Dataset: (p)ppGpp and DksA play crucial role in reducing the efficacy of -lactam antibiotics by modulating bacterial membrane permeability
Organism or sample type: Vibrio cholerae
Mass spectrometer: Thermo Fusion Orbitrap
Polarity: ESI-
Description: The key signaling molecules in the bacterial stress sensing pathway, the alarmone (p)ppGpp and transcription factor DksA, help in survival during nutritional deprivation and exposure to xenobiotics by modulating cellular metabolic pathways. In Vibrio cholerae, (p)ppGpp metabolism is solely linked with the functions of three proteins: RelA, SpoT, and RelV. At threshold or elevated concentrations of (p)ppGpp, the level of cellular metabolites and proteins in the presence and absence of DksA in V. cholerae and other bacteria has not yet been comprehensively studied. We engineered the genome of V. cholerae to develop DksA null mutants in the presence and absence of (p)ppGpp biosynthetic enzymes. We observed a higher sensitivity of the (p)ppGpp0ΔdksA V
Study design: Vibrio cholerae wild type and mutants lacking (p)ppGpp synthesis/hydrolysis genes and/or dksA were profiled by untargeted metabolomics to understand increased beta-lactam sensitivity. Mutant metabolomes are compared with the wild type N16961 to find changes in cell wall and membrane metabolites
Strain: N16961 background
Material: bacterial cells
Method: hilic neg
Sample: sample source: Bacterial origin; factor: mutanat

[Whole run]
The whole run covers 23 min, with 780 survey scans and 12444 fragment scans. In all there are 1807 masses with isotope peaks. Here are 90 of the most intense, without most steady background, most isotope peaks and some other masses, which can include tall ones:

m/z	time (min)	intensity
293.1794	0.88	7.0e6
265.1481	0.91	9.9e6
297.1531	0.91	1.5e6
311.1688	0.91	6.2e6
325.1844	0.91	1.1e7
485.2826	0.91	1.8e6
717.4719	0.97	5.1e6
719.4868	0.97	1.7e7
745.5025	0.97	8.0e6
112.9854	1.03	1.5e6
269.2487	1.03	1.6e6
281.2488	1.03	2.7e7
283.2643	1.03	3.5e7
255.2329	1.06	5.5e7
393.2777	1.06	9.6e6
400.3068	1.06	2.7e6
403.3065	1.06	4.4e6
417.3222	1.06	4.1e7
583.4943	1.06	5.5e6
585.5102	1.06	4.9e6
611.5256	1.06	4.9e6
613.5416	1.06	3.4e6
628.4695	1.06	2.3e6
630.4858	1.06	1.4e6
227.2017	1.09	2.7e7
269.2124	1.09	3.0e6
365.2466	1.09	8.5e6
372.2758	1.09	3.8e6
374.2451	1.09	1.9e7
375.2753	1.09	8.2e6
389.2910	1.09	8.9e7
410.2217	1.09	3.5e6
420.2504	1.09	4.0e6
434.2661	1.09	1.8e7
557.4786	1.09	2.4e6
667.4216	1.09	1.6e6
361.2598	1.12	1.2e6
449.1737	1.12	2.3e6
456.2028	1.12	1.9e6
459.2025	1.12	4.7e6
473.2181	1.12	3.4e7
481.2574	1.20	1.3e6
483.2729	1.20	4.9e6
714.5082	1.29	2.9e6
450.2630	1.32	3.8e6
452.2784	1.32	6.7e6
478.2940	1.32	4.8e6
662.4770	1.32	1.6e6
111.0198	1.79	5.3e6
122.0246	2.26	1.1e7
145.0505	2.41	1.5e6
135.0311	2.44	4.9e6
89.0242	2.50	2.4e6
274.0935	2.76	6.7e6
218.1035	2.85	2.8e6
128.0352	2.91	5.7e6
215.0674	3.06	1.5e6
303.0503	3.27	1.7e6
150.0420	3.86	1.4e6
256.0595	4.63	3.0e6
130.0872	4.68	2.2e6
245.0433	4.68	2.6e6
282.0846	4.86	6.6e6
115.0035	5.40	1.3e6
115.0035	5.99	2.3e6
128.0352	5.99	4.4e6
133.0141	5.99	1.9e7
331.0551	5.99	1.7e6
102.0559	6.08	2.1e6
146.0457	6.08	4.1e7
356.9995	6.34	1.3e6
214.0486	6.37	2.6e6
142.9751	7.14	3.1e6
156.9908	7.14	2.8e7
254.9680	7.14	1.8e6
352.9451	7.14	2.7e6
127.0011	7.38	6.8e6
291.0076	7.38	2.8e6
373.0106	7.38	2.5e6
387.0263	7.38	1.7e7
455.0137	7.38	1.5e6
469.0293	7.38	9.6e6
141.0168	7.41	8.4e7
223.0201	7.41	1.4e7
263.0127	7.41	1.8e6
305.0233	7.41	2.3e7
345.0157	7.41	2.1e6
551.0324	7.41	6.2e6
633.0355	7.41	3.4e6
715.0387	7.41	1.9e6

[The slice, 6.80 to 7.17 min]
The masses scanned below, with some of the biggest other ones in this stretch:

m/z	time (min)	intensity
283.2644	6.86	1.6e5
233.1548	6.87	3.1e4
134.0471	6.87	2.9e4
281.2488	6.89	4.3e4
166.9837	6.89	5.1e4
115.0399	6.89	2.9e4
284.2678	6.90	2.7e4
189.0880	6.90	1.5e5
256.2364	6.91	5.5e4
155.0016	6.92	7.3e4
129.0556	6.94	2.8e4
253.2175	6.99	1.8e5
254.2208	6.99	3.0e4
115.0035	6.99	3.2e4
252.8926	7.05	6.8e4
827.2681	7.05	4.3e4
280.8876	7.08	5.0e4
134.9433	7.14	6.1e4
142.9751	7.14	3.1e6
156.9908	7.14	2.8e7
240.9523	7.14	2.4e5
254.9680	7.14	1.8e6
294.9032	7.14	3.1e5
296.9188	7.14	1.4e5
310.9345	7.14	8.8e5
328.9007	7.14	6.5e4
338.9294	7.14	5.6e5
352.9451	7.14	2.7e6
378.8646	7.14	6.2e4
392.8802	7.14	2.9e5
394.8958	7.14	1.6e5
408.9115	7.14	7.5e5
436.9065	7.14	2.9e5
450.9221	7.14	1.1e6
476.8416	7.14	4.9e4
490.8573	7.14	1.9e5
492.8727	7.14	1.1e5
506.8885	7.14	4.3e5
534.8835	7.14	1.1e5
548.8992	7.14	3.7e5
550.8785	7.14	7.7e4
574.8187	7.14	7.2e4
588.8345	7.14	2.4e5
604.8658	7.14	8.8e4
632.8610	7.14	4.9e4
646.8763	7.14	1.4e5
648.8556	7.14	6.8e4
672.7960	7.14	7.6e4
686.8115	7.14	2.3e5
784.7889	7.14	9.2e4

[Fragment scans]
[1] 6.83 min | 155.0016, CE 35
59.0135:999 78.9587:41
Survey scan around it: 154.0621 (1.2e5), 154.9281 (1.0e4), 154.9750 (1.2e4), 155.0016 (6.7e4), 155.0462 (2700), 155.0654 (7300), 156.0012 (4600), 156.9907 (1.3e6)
Best ion formula, uncertain: C3H7O5S-. This spectrum alone may not be enough to confirm it. (p = 0.84).
Possible structures for C3H8O5S [M-H]- (probability): LLQ, O=S(=O)(O)CC(O)CO: 45%; 2,2-dihydroxypropane-1-sulfonic acid, CC(O)(O)CS(=O)(=O)O: 3%; none of these: 52%
Peak assignments: 59.0135 C2H3O2- (loss of CH4O3S)

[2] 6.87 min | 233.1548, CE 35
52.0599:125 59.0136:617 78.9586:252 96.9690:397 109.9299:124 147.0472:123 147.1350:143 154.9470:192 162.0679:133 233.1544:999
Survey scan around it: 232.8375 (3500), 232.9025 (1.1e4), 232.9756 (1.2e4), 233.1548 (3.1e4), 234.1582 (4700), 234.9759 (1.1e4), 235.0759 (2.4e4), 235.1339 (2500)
Best ion formula, uncertain: C15H21O2-.

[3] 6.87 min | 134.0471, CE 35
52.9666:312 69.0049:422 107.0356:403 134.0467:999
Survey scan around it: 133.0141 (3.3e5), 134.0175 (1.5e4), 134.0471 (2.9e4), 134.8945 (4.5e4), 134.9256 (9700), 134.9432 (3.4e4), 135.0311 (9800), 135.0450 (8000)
Best ion formula, uncertain: C5H4N5-.

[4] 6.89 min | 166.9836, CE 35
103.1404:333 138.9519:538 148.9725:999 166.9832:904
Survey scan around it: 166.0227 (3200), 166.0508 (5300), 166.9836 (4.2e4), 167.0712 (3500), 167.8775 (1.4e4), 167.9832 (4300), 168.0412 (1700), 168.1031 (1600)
Reads as inorganic or metal-containing ion. This scan alone may not settle the call. (p = 0.78)

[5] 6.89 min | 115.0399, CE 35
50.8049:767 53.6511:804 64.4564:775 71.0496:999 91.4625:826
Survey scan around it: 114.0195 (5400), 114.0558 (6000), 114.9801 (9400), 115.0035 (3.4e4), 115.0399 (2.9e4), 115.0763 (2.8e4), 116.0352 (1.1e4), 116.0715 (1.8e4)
Composition C5H7O3-; not identified further. This scan alone may not settle the call. Some main peaks are unassigned, so the spectrum may be mixed. The spectrum may be mixed.

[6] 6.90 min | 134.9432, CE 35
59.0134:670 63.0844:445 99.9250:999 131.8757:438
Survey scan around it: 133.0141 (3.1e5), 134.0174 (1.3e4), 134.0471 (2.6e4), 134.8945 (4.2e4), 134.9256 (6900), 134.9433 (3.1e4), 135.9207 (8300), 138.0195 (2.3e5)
Reads as inorganic or metal-containing ion. This scan alone may not settle the call. (p = 0.78) The spectrum may be mixed.

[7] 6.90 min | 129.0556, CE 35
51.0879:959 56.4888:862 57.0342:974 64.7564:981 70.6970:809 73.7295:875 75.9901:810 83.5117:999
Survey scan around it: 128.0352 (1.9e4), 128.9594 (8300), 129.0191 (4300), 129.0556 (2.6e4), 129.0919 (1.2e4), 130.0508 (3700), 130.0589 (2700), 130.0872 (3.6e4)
Composition C6H9O3-; not identified further. This scan alone may not settle the call. Some main peaks are unassigned, so the spectrum may be mixed.

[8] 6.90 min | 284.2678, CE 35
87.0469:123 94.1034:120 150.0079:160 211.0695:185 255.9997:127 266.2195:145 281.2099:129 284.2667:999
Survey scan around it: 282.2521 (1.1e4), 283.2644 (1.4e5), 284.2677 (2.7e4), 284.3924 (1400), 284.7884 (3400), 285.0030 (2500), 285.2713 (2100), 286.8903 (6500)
Best ion formula, uncertain: C18H35O2-. What was isolated is the M+1 isotope of that ion.

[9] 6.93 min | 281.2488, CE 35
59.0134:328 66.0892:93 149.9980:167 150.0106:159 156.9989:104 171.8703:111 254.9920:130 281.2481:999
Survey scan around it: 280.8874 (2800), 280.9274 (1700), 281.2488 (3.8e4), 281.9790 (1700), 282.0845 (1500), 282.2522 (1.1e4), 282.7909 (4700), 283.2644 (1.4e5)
Best ion formula, uncertain: C18H33O2-.

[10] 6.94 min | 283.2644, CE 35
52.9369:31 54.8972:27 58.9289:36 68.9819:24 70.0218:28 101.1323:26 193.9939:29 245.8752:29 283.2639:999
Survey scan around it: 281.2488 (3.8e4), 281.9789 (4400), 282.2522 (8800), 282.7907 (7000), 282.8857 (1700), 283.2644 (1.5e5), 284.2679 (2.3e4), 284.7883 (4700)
Best ion formula, uncertain: C18H35O2-.

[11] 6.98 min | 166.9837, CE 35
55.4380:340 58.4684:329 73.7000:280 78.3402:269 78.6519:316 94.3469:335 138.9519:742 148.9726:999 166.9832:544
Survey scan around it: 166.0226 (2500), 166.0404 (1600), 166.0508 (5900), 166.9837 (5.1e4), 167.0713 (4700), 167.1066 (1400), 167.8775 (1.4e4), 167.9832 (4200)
Reads as inorganic or metal-containing ion. This scan alone may not settle the call. (p = 0.78)

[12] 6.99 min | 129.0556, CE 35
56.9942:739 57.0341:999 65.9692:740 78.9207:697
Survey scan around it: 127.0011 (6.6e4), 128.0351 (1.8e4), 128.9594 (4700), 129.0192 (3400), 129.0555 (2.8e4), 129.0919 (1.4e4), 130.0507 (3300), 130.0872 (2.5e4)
Composition C6H9O3-; not identified further. Some main peaks are unassigned, so the spectrum may be mixed.

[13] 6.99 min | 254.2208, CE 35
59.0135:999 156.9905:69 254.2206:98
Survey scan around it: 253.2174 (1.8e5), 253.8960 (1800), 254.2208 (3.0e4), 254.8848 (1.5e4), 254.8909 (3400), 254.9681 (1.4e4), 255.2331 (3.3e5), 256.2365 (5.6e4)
Composition C16H29O2-; not identified further. What was isolated is the M+1 isotope of that ion. (p = 0.91) The spectrum may be mixed.

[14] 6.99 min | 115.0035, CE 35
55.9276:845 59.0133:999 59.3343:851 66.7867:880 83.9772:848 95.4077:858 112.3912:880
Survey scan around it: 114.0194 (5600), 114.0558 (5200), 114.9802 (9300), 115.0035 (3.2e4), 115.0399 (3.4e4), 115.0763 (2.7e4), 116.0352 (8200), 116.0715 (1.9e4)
Best ion formula, uncertain: C4H3O4-. Some main peaks are unassigned, so the spectrum may be mixed. The spectrum may be mixed.

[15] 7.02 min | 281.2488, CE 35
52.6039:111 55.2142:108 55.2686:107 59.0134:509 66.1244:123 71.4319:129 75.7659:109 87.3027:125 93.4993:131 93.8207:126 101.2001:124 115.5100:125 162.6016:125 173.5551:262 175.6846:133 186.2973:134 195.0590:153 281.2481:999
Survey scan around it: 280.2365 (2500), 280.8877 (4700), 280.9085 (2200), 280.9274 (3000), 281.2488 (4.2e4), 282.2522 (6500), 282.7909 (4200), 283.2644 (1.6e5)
Composition C18H33O2-; not identified further. This scan alone may not settle the call. Some main peaks are unassigned, so the spectrum may be mixed.

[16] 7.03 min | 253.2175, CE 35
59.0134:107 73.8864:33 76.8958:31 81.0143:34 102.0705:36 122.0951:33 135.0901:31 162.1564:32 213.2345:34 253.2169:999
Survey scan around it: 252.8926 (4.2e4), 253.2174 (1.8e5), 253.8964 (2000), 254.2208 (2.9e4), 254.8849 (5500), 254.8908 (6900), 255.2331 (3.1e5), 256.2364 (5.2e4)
Composition C16H29O2-; not identified further.

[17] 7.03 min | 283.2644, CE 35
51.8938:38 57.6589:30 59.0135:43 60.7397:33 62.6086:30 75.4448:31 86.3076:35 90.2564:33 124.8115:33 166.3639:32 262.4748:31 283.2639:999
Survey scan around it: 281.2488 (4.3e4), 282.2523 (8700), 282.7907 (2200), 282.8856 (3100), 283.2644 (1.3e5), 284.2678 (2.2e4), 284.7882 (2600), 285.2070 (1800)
Composition C18H35O2-; not identified further. This scan alone may not settle the call.

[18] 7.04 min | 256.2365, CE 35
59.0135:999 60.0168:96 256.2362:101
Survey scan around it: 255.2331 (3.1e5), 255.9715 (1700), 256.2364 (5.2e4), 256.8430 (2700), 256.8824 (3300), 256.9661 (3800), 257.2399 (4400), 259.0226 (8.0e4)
Likely formula C16H32O2 ([M-H]-, ion C16H31O2-). What was isolated is the M+1 isotope of that ion. (p = 0.88)

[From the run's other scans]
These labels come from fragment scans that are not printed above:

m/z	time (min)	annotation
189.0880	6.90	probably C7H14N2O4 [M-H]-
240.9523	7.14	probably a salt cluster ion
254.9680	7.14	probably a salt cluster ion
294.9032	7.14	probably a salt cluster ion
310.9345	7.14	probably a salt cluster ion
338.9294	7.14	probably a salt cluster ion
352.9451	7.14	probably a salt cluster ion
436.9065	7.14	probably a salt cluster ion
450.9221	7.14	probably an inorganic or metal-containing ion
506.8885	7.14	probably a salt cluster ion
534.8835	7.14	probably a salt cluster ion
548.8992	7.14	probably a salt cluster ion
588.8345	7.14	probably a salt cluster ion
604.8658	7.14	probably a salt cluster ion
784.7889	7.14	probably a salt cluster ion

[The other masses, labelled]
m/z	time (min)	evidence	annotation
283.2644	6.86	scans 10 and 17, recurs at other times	tentatively C18H35O2- (perhaps background, or a peak's tail)
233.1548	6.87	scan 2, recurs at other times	tentatively C15H21O2- (perhaps background, or a peak's tail)
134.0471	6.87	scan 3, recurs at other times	tentatively C5H4N5- (perhaps background, or a peak's tail)
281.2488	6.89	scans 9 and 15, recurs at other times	tentatively C18H33O2- (perhaps background, or a peak's tail)
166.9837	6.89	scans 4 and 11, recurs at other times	probably an inorganic or metal-containing ion (perhaps background, or a peak's tail)
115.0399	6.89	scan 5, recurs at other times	probably C5H7O3- (the spectrum may be mixed) (perhaps background, or a peak's tail)
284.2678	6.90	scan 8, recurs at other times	perhaps an isotope peak of C18H35O2- (perhaps background, or a peak's tail)
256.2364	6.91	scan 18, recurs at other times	perhaps an isotope peak of C16H31O2- (perhaps background, or a peak's tail)
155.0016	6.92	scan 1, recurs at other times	tentatively C3H7O5S- (perhaps background, or a peak's tail)
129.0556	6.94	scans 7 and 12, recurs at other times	probably C6H9O3- (the spectrum may be mixed) (perhaps background, or a peak's tail)
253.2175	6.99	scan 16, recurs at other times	probably C16H29O2- (perhaps background, or a peak's tail)
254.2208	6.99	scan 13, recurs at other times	perhaps an isotope peak of C16H29O2- (perhaps background, or a peak's tail)
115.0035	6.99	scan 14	tentatively C4H3O4- (the spectrum may be mixed)
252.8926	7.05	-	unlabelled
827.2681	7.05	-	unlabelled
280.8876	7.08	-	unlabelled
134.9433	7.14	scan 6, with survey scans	probably an isotope peak of 132.9463
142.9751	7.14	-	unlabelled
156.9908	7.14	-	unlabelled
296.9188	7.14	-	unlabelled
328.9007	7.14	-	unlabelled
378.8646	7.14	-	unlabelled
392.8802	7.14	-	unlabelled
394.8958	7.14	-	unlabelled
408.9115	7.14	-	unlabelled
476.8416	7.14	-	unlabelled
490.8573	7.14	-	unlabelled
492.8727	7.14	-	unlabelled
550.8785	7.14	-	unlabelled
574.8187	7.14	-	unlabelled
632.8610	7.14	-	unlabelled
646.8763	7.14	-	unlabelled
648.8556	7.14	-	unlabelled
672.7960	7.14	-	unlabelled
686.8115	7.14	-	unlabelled